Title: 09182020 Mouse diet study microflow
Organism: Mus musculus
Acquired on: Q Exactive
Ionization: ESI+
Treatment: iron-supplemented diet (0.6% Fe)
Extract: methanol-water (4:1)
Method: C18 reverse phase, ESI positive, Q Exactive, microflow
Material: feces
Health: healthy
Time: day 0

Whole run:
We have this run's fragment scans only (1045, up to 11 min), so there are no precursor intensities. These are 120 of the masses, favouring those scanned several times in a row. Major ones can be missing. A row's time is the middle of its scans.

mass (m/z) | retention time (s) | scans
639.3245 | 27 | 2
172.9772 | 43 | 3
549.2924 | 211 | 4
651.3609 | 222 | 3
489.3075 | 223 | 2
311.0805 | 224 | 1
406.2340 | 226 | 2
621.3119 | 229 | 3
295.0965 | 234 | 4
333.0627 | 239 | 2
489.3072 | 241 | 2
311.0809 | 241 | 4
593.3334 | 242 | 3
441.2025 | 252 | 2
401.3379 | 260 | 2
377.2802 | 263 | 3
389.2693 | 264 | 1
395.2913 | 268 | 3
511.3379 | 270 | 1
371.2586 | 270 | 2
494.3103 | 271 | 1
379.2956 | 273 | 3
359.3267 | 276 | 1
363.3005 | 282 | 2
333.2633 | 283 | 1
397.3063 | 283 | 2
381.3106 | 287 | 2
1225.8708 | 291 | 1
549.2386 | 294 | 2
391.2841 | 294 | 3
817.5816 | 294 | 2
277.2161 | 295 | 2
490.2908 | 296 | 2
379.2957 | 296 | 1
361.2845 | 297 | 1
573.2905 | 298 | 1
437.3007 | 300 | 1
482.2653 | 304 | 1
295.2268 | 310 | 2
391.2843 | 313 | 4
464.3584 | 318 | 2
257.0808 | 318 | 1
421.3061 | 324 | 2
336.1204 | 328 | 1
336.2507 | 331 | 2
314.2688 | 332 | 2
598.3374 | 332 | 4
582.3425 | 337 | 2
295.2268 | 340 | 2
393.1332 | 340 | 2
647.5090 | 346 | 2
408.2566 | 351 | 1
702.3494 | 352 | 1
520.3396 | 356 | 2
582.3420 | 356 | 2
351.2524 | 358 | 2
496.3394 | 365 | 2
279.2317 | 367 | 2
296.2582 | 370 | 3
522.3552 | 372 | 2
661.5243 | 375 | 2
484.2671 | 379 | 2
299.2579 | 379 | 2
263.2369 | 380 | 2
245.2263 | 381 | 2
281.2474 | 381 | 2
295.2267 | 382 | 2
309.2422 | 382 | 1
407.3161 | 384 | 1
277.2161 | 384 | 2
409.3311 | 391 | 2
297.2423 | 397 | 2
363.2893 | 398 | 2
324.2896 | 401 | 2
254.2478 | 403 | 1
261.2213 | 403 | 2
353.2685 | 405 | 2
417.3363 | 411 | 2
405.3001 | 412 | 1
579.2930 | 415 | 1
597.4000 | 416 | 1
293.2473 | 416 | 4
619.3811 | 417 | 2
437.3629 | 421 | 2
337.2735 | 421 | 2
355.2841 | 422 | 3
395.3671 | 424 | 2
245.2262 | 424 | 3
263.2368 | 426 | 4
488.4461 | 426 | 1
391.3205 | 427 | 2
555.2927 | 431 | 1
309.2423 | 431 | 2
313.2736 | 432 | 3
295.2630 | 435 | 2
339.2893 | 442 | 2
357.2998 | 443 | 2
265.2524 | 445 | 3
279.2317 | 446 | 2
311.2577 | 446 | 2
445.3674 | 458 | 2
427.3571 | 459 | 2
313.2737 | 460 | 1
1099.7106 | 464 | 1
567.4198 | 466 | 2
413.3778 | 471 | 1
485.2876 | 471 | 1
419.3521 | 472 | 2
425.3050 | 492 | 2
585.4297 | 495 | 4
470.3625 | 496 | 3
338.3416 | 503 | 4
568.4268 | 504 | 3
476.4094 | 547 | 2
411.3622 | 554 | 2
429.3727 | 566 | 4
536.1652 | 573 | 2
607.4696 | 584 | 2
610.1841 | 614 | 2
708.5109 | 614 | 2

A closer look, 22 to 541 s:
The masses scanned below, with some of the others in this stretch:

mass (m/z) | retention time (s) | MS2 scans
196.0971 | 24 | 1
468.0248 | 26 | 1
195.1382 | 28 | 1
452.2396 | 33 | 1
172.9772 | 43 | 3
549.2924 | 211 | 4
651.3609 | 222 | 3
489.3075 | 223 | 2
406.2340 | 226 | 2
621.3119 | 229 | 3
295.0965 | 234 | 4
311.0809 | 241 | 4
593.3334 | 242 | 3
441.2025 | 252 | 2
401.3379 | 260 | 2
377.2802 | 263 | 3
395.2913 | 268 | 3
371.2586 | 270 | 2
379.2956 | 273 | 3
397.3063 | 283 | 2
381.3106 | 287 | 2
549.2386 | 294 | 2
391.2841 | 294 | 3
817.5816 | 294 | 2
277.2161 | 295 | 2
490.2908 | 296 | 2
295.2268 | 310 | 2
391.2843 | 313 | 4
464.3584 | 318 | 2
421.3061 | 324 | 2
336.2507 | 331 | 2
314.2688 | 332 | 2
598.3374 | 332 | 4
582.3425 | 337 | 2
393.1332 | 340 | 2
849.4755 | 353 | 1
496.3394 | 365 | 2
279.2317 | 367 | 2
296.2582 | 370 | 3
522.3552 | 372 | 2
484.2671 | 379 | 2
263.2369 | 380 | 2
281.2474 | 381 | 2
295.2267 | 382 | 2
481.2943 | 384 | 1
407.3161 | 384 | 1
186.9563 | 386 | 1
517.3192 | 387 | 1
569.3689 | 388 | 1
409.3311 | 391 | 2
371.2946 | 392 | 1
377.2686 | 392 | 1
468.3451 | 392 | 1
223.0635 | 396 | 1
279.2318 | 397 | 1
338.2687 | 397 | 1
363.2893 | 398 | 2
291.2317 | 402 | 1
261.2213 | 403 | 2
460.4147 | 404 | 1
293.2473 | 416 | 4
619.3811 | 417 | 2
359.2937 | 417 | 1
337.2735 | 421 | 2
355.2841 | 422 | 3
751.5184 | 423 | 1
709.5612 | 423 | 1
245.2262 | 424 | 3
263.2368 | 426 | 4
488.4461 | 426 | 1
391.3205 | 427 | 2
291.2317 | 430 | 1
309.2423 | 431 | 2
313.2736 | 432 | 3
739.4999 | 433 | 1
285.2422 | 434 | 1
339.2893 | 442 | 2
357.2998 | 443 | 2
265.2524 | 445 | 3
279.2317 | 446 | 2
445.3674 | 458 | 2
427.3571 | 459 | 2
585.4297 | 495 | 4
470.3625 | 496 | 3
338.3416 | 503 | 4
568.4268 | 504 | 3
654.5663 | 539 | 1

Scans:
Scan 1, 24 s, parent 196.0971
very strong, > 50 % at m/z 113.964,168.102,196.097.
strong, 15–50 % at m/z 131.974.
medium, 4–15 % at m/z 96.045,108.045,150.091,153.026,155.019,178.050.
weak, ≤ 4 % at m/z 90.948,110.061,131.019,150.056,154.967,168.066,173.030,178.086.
Tentative composition C10H14NO3+.
Annotated peaks: 196.097 C10H14NO3+ precursor | 168.102 C9H14NO2+ loss of CO | 168.066 C8H10NO3+ loss of C2H4 | 150.091 C9H12NO+ loss of CH2O2 | 150.056 C8H8NO2+ loss of C2H6O | 108.045 C6H6NO+ loss of C4H8O2 | 96.045 C5H6NO+ loss of C5H8O2

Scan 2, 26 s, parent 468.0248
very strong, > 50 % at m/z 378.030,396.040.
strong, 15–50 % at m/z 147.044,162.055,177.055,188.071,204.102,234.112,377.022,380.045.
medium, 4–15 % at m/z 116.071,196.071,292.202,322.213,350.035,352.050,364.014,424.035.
Neutral losses: CO2 to 424.035. Fragments with one fitting formula: 116.071 C5H10NO2+. No confident formula. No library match.

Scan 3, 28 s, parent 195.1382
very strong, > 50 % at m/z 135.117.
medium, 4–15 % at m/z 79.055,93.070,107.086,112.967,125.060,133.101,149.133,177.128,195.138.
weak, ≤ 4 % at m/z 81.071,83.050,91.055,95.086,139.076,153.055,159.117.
Composition C12H19O2+; not identified further.
Annotated peaks: 195.138 C12H19O2+ precursor | 177.128 C12H17O+ loss of H2O | 149.133 C11H17+ loss of CH2O2 | 135.117 C10H15+ loss of C2H4O2 | 133.101 C10H13+ loss of C2H6O2 | 125.060 C7H9O2+ loss of C5H10 | 107.086 C8H11+ loss of C4H8O2 | 93.070 C7H9+ loss of C5H10O2 | 79.055 C6H7+ loss of C6H12O2

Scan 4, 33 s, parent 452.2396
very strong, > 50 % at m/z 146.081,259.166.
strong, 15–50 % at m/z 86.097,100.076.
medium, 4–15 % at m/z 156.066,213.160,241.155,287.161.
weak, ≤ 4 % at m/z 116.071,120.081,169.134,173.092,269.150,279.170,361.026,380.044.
C22H34N3O7+; most likely C22H33N3O7 as [M+H]+. No structure assigned. Likely class: Carboxylic acids and derivatives.
Annotated peaks: 287.161 C13H23N2O5+ loss of C9H11NO2 | 259.166 C12H23N2O4+ loss of C10H11NO3 | 241.155 C12H21N2O3+ | 213.160 C11H21N2O2+ | 156.066 C7H10NO3+ | 146.081 C6H12NO3+ | 100.076 C5H10NO+ | 86.097 C5H12N+

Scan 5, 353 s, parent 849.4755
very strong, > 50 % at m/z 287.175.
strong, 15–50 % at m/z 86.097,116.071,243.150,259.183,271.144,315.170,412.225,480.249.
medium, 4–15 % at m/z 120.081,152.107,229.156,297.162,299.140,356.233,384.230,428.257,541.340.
Tentative composition C45H65N6O10+.
Annotated peaks: 384.230 C22H30N3O3+ | 356.233 C19H28N6O+• | 299.140 C17H19N2O3+ | 287.175 C17H23N2O2+ | 271.144 C16H19N2O2+ | 243.150 C15H19N2O+ | 229.156 C11H21N2O3+ | 152.107 C9H14NO+ | 120.081 C8H10N+ | 116.071 C5H10NO2+ | 86.097 C5H12N+

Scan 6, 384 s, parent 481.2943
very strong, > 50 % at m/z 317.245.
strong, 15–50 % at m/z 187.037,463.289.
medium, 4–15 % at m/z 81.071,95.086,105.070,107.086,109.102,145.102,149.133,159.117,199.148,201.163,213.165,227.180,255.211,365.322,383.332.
Fragments with one fitting formula: 159.117 C12H15+, 145.102 C11H13+, 109.102 C8H13+, 105.070 C8H9+. No confident formula. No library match.

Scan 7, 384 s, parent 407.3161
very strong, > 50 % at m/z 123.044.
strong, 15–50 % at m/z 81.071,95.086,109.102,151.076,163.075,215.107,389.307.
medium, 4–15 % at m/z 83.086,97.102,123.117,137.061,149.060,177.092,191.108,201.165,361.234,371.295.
Composition C25H43O4+; not identified further.
Annotated peaks: 389.307 C25H41O3+ loss of H2O | 371.295 C25H39O2+ loss of 2 H2O | 215.107 C14H15O2+ | 201.165 C15H21+ | 191.108 C12H15O2+ | 177.092 C11H13O2+ | 163.075 C10H11O2+ | 151.076 C9H11O2+ | 149.060 C9H9O2+ | 137.061 C8H9O2+ | 123.117 C9H15+ | 123.044 C7H7O2+ | 109.102 C8H13+ | 97.102 C7H13+ | 95.086 C7H11+ | 83.086 C6H11+ | 81.071 C6H9+

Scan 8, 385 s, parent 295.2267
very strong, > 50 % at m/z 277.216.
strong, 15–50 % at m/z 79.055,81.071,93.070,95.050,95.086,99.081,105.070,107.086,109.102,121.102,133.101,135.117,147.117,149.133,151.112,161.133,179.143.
C18H31O3+; most likely C18H30O3 as [M+H]+. No structure assigned.
Annotated peaks: 277.216 C18H29O2+ loss of H2O | 179.143 C12H19O+ loss of C6H12O2 | 161.133 C12H17+ loss of C6H14O3 | 151.112 C10H15O+ loss of C8H16O2 | 149.133 C11H17+ loss of C7H14O3 | 147.117 C11H15+ loss of C7H16O3 | 135.117 C10H15+ loss of C8H16O3 | 133.101 C10H13+ loss of C8H18O3 | 109.102 C8H13+ loss of C10H18O3 | 107.086 C8H11+ loss of C10H20O3 | 105.070 C8H9+ loss of C10H22O3 | 99.081 C6H11O+ loss of C12H20O2 | 95.086 C7H11+ | 95.050 C6H7O+ | 93.070 C7H9+ | 81.071 C6H9+ | 79.055 C6H7+

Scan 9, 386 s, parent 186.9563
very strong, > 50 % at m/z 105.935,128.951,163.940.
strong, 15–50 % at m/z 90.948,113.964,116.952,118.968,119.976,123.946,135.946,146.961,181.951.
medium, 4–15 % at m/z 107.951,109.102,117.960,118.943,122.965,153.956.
Reads as inorganic or metal-containing ion.

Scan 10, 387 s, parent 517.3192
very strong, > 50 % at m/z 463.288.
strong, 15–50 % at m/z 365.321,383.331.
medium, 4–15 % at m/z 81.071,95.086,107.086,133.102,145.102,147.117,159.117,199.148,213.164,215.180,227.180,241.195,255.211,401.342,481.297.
C27H49O7S+; most likely C27H48O7S as [M+H]+. No structure assigned.
Annotated peaks: 463.288 C27H43O4S+ loss of 3 H2O | 255.211 C19H27+ | 241.195 C18H25+ | 227.180 C17H23+ | 215.180 C16H23+ | 213.164 C16H21+ | 199.148 C15H19+ | 159.117 C12H15+ | 147.117 C11H15+ | 145.102 C11H13+ | 133.102 C10H13+ | 107.086 C8H11+ | 95.086 C7H11+ | 81.071 C6H9+
Candidates for C27H48O7S [M+H]+, with the chance of each: CC(CCCC(C)C1CCC2C3C(O)CC4CC(O)CCC4(C)C3CC(O)C12C)COS(=O)(=O)O (in silico) 0.13 | something else 0.87

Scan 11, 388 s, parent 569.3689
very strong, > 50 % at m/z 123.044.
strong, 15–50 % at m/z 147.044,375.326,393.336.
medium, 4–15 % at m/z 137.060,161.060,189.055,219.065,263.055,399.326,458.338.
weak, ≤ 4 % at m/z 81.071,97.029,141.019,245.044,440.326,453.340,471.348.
C31H53O9+; most likely C31H52O9 as [M+H]+. No structure assigned.
Annotated peaks: 399.326 C27H43O2+ loss of C4H10O7 | 393.336 C25H45O3+ loss of C6H8O6 | 375.326 C25H43O2+ loss of C6H10O7 | 263.055 C13H11O6+ | 219.065 C12H11O4+ | 189.055 C11H9O3+ | 161.060 C10H9O2+ | 147.044 C9H7O2+ | 137.060 C8H9O2+ | 123.044 C7H7O2+

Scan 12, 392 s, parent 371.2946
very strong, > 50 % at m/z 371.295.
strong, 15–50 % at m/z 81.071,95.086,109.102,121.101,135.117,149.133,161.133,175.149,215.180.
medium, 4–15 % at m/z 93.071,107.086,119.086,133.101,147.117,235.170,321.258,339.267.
Likely Methyl Deoxycholate, COC(=O)CCC(C)C1CCC2C3CCC4CC(O)CCC4(C)C3CC(O)C12C or a close isomer (C25H42O4, [M+H-2H2O]+).
Annotated peaks: 371.295 C25H39O2+ precursor | 321.258 C24H33+ | 235.170 C15H23O2+ loss of C10H16 | 215.180 C16H23+ loss of C9H16O2 | 175.149 C13H19+ loss of C12H20O2 | 161.133 C12H17+ | 149.133 C11H17+ | 147.117 C11H15+ | 135.117 C10H15+ | 133.101 C10H13+ | 119.086 C9H11+ | 109.102 C8H13+ | 107.086 C8H11+ | 95.086 C7H11+ | 93.071 C7H9+ | 81.071 C6H9+
Candidates, with the chance of each: Methyl Deoxycholate, COC(=O)CCC(C)C1CCC2C3CCC4CC(O)CCC4(C)C3CC(O)C12C as [M+H-2H2O]+ 0.48 | COC(=O)CCC(C)C1CCC2C3C(O)CC4CC(O)CCC4(C)C3CCC12C as [M+H-2H2O]+ 0.06 | COC(=O)CCC(C)C1CCC2C3CCC4C=CCCC4(C)C3CC(O)C12C as [M+H-H2O]+ 0.05 | COC(=O)CCC(C)C1CCC2C3CCC4CC(O)CCC4(C)C3C(O)CC12C as [M+H-2H2O]+ 0.05 | CC(CCC(=O)O)C1(C)CCC2C3C(O)CC4CC(O)CCC4(C)C3CCC21C as [M+H-2H2O]+ 0.03 | something else 0.33

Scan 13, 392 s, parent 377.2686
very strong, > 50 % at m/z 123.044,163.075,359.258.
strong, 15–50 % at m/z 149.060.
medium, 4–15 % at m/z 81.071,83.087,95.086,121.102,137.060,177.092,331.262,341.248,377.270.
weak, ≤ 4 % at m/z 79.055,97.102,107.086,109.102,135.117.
C23H37O4+; most likely C23H36O4 as [M+H]+. No structure assigned.
Annotated peaks: 377.270 C23H37O4+ precursor | 341.248 C23H33O2+ loss of 2 H2O | 177.092 C11H13O2+ | 163.075 C10H11O2+ | 149.060 C9H9O2+ | 137.060 C8H9O2+ | 123.044 C7H7O2+ | 95.086 C7H11+ | 83.087 C6H11+ | 81.071 C6H9+

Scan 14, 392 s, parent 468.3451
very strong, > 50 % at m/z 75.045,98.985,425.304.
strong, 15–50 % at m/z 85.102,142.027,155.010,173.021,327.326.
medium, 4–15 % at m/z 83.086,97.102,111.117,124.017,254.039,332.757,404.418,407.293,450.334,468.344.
Tentatively the lipid LPE O-18:0 (C23H50NO6P, [M+H]+).
Annotated peaks: 468.344 C23H51NO6P+ precursor | 425.304 C21H46O6P+ loss of C2H5N | 407.293 C21H44O5P+ loss of C2H7NO | 173.021 C3H10O6P+ | 155.010 C3H8O5P+ | 142.027 C2H9NO4P+ | 124.017 C2H7NO3P+ | 111.117 C8H15+ | 98.985 H4O4P+ | 97.102 C7H13+ | 85.102 C6H13+ | 83.086 C6H11+ | 75.045 C3H7O2+

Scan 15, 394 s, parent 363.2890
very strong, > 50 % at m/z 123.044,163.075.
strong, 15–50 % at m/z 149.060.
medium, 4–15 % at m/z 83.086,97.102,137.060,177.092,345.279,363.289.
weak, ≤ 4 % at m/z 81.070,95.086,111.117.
Composition C23H39O3+; not identified further.
Annotated peaks: 363.289 C23H39O3+ precursor | 345.279 C23H37O2+ loss of H2O | 177.092 C11H13O2+ loss of C12H26O | 163.075 C10H11O2+ | 149.060 C9H9O2+ | 137.060 C8H9O2+ | 123.044 C7H7O2+ | 97.102 C7H13+ | 83.086 C6H11+

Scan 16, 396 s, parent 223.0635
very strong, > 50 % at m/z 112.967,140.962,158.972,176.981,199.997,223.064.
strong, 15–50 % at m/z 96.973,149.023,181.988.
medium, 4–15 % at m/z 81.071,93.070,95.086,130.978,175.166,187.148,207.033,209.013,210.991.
Fragments with one fitting formula: 95.086 C7H11+, 93.070 C7H9+. No confident formula. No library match.

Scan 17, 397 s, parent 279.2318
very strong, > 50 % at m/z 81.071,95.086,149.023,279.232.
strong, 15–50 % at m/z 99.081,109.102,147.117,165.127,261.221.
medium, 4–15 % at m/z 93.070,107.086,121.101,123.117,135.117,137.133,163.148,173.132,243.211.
Composition C18H31O2+; not identified further.
Annotated peaks: 279.232 C18H31O2+ precursor | 261.221 C18H29O+ loss of H2O | 243.211 C18H27+ loss of 2 H2O | 165.127 C11H17O+ loss of C7H14O | 163.148 C12H19+ loss of C6H12O2 | 147.117 C11H15+ loss of C7H16O2 | 137.133 C10H17+ loss of C8H14O2 | 135.117 C10H15+ loss of C8H16O2 | 123.117 C9H15+ loss of C9H16O2 | 109.102 C8H13+ loss of C10H18O2 | 107.086 C8H11+ loss of C10H20O2 | 99.081 C6H11O+ loss of C12H20O | 95.086 C7H11+ loss of C11H20O2 | 93.070 C7H9+ loss of C11H22O2 | 81.071 C6H9+ loss of C12H22O2

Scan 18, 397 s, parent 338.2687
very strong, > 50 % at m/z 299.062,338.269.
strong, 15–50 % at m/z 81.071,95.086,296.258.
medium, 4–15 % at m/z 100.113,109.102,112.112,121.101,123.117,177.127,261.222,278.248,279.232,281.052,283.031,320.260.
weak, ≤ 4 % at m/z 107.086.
Neutral losses: C2H2O to 296.258, C2H4O2 to 278.248. Fragments with one fitting formula: 123.117 C9H15+, 112.112 C7H14N+, 109.102 C8H13+, 107.086 C8H11+, 100.113 C6H14N+, 95.086 C7H11+, 81.071 C6H9+. No confident formula. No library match.

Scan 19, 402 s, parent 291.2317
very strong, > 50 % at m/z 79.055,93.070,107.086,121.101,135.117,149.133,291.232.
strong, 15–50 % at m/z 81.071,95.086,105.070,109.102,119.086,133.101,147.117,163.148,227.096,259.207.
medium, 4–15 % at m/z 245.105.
Composition C19H31O2+; not identified further.
Annotated peaks: 291.232 C19H31O2+ precursor | 259.207 C18H27O+ loss of CH4O | 163.148 C12H19+ loss of C7H12O2 | 149.133 C11H17+ loss of C8H14O2 | 147.117 C11H15+ loss of C8H16O2 | 135.117 C10H15+ loss of C9H16O2 | 133.101 C10H13+ loss of C9H18O2 | 119.086 C9H11+ loss of C10H20O2 | 109.102 C8H13+ loss of C11H18O2 | 107.086 C8H11+ loss of C11H20O2 | 105.070 C8H9+ loss of C11H22O2 | 95.086 C7H11+ loss of C12H20O2 | 93.070 C7H9+ loss of C12H22O2 | 81.071 C6H9+ | 79.055 C6H7+

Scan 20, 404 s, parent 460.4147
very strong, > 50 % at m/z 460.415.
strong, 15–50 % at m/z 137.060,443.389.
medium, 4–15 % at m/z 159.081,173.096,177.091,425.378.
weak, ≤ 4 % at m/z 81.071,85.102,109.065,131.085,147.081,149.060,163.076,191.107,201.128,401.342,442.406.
Composition C30H54NO2+; not identified further.
Annotated peaks: 460.415 C30H54NO2+ precursor | 443.389 C30H51O2+ loss of NH3 | 442.406 C30H52NO+ loss of H2O | 425.378 C30H49O+ loss of H2O + NH3 | 401.342 C27H45O2+ loss of C3H9N | 201.128 C14H17O+ | 191.107 C12H15O2+ | 177.091 C11H13O2+ | 173.096 C12H13O+ | 163.076 C10H11O2+ | 159.081 C11H11O+ | 149.060 C9H9O2+ | 147.081 C10H11O+ | 137.060 C8H9O2+ | 131.085 C10H11+ | 109.065 C7H9O+ | 85.102 C6H13+ | 81.071 C6H9+

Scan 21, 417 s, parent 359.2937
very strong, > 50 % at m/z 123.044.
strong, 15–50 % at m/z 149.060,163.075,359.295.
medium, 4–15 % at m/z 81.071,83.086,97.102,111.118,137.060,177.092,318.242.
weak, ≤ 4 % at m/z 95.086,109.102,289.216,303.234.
Ranked ion formulas (unconfirmed): C24H39O2+ 0.64. If C24H39O2+: assigned product ions: 177.092 C11H13O2+, 163.075 C10H11O2+, 149.060 C9H9O2+, 137.060 C8H9O2+, 123.044 C7H7O2+, 111.118 C8H15+, 97.102 C7H13+, 83.086 C6H11+, 81.071 C6H9+. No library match.

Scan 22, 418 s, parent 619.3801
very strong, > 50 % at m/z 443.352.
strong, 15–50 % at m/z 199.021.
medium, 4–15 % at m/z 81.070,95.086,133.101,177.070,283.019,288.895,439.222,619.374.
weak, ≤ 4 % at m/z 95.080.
C33H56NaO9+; most likely C33H56O9 as [M+Na]+. No structure assigned.
Annotated peaks: 443.352 C29H47O3+ loss of C4H9NaO6 | 199.021 C6H8NaO6+ | 177.070 C14H9+ | 133.101 C10H13+ | 95.086 C7H11+ | 81.070 C6H9+

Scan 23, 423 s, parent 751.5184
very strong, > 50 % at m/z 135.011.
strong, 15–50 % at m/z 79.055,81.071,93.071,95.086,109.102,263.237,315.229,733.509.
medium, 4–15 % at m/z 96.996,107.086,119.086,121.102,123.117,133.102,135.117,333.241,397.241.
Neutral losses: H2O to 733.509. Fragments with one fitting formula: 135.117 C10H15+, 133.102 C10H13+, 123.117 C9H15+, 119.086 C9H11+, 109.102 C8H13+, 107.086 C8H11+, 95.086 C7H11+, 93.071 C7H9+, 81.071 C6H9+, 79.055 C6H7+. No confident formula. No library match.

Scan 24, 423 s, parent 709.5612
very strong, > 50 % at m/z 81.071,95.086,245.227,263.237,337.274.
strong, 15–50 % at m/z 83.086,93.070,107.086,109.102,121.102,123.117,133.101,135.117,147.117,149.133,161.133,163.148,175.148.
Composition C42H77O8+; not identified further.
Annotated peaks: 337.274 C21H37O3+ | 263.237 C18H31O+ | 245.227 C18H29+ | 175.148 C13H19+ | 163.148 C12H19+ | 161.133 C12H17+ | 149.133 C11H17+ | 147.117 C11H15+ | 135.117 C10H15+ | 133.101 C10H13+ | 123.117 C9H15+ | 109.102 C8H13+ | 107.086 C8H11+ | 95.086 C7H11+ | 93.070 C7H9+ | 83.086 C6H11+ | 81.071 C6H9+

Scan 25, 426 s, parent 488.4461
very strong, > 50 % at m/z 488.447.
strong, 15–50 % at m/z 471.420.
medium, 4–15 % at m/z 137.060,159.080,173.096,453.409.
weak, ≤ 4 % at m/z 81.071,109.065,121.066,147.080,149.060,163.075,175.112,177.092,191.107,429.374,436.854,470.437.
Composition C32H58NO2+; not identified further.
Annotated peaks: 488.447 C32H58NO2+ precursor | 471.420 C32H55O2+ loss of NH3 | 470.437 C32H56NO+ loss of H2O | 453.409 C32H53O+ loss of H2O + NH3 | 429.374 C29H49O2+ loss of C3H9N | 191.107 C12H15O2+ | 177.092 C11H13O2+ | 175.112 C12H15O+ | 173.096 C12H13O+ | 159.080 C11H11O+ | 149.060 C9H9O2+ | 147.080 C10H11O+ | 137.060 C8H9O2+ | 121.066 C8H9O+ | 109.065 C7H9O+ | 81.071 C6H9+

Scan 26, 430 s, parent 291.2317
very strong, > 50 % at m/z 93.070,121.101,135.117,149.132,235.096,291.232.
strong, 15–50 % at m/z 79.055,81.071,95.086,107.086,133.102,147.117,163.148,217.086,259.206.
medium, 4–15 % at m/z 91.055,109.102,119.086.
Composition C19H31O2+; not identified further.
Annotated peaks: 291.232 C19H31O2+ precursor | 259.206 C18H27O+ loss of CH4O | 163.148 C12H19+ loss of C7H12O2 | 149.132 C11H17+ loss of C8H14O2 | 147.117 C11H15+ loss of C8H16O2 | 135.117 C10H15+ loss of C9H16O2 | 133.102 C10H13+ loss of C9H18O2 | 119.086 C9H11+ loss of C10H20O2 | 109.102 C8H13+ loss of C11H18O2 | 107.086 C8H11+ loss of C11H20O2 | 95.086 C7H11+ loss of C12H20O2 | 93.070 C7H9+ loss of C12H22O2 | 91.055 C7H7+ | 81.071 C6H9+ | 79.055 C6H7+

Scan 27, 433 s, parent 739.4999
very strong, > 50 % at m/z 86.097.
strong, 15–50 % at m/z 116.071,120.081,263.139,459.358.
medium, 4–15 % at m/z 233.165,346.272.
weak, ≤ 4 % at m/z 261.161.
C42H67N4O7+; most likely C42H66N4O7 as [M+H]+. No structure assigned.
Annotated peaks: 459.358 C28H47N2O3+ | 263.139 C14H19N2O3+ | 233.165 C14H21N2O+ | 120.081 C8H10N+ | 116.071 C5H10NO2+ | 86.097 C5H12N+
Candidates for C42H66N4O7 [M+H]+, with the chance of each: CCCCCC=CCC=CCCCCCCCC(=O)NC(C(=O)NC(C(=O)NC(Cc1ccccc1)C(=O)N1CCCC1C(=O)O)C(C)CC)C(C)O (in silico) 0.18 | something else 0.82

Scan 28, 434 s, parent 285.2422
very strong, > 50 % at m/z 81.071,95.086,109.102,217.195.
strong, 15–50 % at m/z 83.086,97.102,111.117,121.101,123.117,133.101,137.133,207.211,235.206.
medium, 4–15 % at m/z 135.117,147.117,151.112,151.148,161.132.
Composition C17H33O3+; not identified further.
Annotated peaks: 235.206 C16H27O+ | 217.195 C16H25+ | 207.211 C15H27+ loss of C2H6O3 | 151.148 C11H19+ loss of C6H14O3 | 151.112 C10H15O+ | 147.117 C11H15+ | 137.133 C10H17+ loss of C7H16O3 | 135.117 C10H15+ | 133.101 C10H13+ | 123.117 C9H15+ loss of C8H18O3 | 111.117 C8H15+ loss of C9H18O3 | 109.102 C8H13+ loss of C9H20O3 | 97.102 C7H13+ loss of C10H20O3 | 95.086 C7H11+ loss of C10H22O3 | 83.086 C6H11+ | 81.071 C6H9+

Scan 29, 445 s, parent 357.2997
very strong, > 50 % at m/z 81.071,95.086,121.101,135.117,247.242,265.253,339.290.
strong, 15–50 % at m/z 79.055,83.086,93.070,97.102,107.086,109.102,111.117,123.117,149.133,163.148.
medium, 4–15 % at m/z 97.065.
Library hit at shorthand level: MG 18:1 | C21H40O4 | [M+H]+.
Annotated peaks: 339.290 C21H39O3+ loss of H2O | 265.253 C18H33O+ loss of C3H8O3 | 247.242 C18H31+ | 163.148 C12H19+ | 149.133 C11H17+ | 135.117 C10H15+ | 123.117 C9H15+ | 111.117 C8H15+ | 109.102 C8H13+ | 107.086 C8H11+ | 97.102 C7H13+ | 97.065 C6H9O+ | 95.086 C7H11+ | 93.070 C7H9+ | 83.086 C6H11+ | 81.071 C6H9+ | 79.055 C6H7+

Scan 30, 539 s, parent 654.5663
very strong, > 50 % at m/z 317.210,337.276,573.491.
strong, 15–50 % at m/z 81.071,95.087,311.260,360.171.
Tentative composition C39H76NO6+.

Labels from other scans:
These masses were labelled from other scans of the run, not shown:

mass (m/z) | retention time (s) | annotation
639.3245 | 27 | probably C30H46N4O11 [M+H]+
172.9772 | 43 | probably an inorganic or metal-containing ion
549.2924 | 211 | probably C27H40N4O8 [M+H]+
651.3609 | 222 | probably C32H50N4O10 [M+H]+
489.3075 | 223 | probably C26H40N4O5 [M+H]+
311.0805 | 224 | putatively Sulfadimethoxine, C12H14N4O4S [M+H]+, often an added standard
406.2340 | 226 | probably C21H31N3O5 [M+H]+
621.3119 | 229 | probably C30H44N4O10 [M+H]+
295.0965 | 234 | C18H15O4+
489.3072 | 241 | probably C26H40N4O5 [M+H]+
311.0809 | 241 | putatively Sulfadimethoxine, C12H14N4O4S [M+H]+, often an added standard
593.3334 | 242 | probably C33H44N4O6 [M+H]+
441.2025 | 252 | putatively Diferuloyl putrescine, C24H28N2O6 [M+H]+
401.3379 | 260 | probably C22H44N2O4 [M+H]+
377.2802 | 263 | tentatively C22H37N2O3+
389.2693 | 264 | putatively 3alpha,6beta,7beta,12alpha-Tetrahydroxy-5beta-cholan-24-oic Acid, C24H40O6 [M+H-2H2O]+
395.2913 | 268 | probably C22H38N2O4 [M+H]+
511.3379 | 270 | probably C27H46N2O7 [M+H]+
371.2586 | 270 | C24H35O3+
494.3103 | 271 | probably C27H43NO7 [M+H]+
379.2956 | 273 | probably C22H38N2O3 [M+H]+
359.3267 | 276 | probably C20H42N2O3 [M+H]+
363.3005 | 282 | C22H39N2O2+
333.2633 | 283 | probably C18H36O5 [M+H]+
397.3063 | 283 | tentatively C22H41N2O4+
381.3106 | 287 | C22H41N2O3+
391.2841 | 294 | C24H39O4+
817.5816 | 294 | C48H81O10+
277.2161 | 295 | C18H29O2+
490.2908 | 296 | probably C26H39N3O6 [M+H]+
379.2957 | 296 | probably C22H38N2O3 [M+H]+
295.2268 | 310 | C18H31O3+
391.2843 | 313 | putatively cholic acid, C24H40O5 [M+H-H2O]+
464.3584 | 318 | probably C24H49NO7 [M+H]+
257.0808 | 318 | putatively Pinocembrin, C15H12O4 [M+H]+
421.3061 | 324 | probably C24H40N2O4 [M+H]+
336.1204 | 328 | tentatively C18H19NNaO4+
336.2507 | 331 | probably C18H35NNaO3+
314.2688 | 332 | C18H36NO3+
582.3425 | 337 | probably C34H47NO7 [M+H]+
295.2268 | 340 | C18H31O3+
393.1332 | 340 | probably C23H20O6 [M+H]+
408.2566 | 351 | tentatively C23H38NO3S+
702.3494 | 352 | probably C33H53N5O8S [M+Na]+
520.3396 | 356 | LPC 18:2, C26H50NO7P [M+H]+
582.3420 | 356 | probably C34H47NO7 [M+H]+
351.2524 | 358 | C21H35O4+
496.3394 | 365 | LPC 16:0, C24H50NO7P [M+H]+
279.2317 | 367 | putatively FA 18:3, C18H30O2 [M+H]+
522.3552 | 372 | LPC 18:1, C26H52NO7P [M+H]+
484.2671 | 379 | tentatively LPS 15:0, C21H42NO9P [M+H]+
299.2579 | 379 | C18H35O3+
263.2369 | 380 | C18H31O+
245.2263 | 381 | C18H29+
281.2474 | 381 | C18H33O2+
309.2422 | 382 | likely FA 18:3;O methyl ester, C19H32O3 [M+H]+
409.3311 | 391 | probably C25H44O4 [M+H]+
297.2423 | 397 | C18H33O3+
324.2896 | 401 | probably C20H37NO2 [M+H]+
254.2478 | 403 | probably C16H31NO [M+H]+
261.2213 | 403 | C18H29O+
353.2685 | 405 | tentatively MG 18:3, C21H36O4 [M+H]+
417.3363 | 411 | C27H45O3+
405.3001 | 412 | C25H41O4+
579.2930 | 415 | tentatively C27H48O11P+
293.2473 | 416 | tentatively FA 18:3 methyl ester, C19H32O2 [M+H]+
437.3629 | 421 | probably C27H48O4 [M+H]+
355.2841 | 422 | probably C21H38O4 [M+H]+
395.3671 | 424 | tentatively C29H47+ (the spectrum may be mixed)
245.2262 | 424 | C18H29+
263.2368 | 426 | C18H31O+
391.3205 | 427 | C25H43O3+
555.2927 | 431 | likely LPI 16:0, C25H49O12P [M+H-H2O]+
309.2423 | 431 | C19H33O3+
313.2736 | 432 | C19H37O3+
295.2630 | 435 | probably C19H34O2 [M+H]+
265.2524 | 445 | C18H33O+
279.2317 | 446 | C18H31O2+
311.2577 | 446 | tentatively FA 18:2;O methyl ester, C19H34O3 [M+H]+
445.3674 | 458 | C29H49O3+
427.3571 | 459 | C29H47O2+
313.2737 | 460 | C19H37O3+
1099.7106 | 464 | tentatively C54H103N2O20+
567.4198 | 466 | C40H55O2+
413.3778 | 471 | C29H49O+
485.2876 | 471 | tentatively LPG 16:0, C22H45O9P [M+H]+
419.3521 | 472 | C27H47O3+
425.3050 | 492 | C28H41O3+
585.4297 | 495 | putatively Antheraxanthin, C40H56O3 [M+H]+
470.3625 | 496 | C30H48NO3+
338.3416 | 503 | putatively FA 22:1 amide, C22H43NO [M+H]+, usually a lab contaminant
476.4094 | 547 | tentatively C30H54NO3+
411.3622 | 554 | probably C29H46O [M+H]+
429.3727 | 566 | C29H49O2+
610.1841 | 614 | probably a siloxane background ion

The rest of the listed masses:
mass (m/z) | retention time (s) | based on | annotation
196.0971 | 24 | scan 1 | tentatively C10H14NO3+
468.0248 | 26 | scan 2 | not assigned
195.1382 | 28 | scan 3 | C12H19O2+
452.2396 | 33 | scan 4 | probably C22H33N3O7 [M+H]+
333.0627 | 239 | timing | probably [M+Na]+ of the molecule that gives 311.0809 (putatively Sulfadimethoxine), often an added standard
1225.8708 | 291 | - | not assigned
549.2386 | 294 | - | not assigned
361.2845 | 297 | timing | probably [M+H-H2O]+ of the molecule that gives 379.2957 (C22H38N2O3)
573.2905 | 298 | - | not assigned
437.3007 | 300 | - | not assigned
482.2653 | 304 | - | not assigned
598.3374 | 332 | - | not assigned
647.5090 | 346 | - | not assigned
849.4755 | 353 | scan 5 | tentatively C45H65N6O10+
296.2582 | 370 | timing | probably [M+NH4]+ of the molecule that gives 279.2317 (putatively FA 18:3)
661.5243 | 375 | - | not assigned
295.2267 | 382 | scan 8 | probably C18H30O3 [M+H]+
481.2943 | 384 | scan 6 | not assigned
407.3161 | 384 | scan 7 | C25H43O4+
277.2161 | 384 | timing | probably [M+H-H2O]+ of the molecule that gives 295.2267 (C18H30O3)
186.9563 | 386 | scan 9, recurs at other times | probably an inorganic or metal-containing ion (perhaps background, or a peak's tail)
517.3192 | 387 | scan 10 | probably C27H48O7S [M+H]+
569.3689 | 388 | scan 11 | probably C31H52O9 [M+H]+
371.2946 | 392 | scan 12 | likely Methyl Deoxycholate or an isomer, C25H42O4 [M+H-2H2O]+
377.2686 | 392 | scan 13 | probably C23H36O4 [M+H]+
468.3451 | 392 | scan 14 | tentatively LPE O-18:0, C23H50NO6P [M+H]+
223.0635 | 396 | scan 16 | not assigned
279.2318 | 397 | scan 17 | C18H31O2+
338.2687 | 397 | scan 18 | not assigned
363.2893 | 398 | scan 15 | C23H39O3+
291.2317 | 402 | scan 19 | C19H31O2+
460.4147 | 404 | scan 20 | C30H54NO2+
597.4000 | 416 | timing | probably [M+H]+ of the molecule that gives 619.3811 (C33H56O9)
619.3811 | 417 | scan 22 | probably C33H56O9 [M+Na]+
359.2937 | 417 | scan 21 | not assigned
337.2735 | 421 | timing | probably [M+H-H2O]+ of the molecule that gives 355.2841 (C21H38O4)
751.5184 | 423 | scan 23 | not assigned
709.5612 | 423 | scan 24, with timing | probably [2M+H]+ of the molecule that gives 355.2841 (C21H38O4)
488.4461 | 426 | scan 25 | C32H58NO2+
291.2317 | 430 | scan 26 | C19H31O2+
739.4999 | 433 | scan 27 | probably C42H66N4O7 [M+H]+
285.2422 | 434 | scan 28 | C17H33O3+
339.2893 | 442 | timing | probably [M+H-H2O]+ of the molecule that gives 357.2998 (putatively MG 18:1)
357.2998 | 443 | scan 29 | putatively MG 18:1, C21H40O4 [M+H]+
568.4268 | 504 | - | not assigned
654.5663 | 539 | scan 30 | tentatively C39H76NO6+
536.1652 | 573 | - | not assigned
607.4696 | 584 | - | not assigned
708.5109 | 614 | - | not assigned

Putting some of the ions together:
- At 241 s, 2 masses probably come from one molecule, putatively Sulfadimethoxine (C12H14N4O4S), often an added standard: 311.0809 [M+H]+ and 333.0627 [M+Na]+.
- At 296 s, 2 masses probably come from one molecule, C22H38N2O3: 379.2957 [M+H]+ and 361.2845 [M+H-H2O]+.
- At 367 s, 2 masses probably come from one molecule, putatively FA 18:3 (C18H30O2): 279.2317 [M+H]+ and 296.2582 [M+NH4]+.
- At 382 s, 2 masses probably come from one molecule, C18H30O3: 295.2267 [M+H]+ and 277.2161 [M+H-H2O]+.
- At 417 s, 2 masses probably come from one molecule, C33H56O9: 619.3811 [M+Na]+ and 597.4000 [M+H]+.
- At 422 s, 3 masses probably come from one molecule, C21H38O4: 355.2841 [M+H]+, 337.2735 [M+H-H2O]+ and 709.5612 [2M+H]+.
- At 443 s, 2 masses probably come from one molecule, putatively MG 18:1 (C21H40O4): 357.2998 [M+H]+ and 339.2893 [M+H-H2O]+.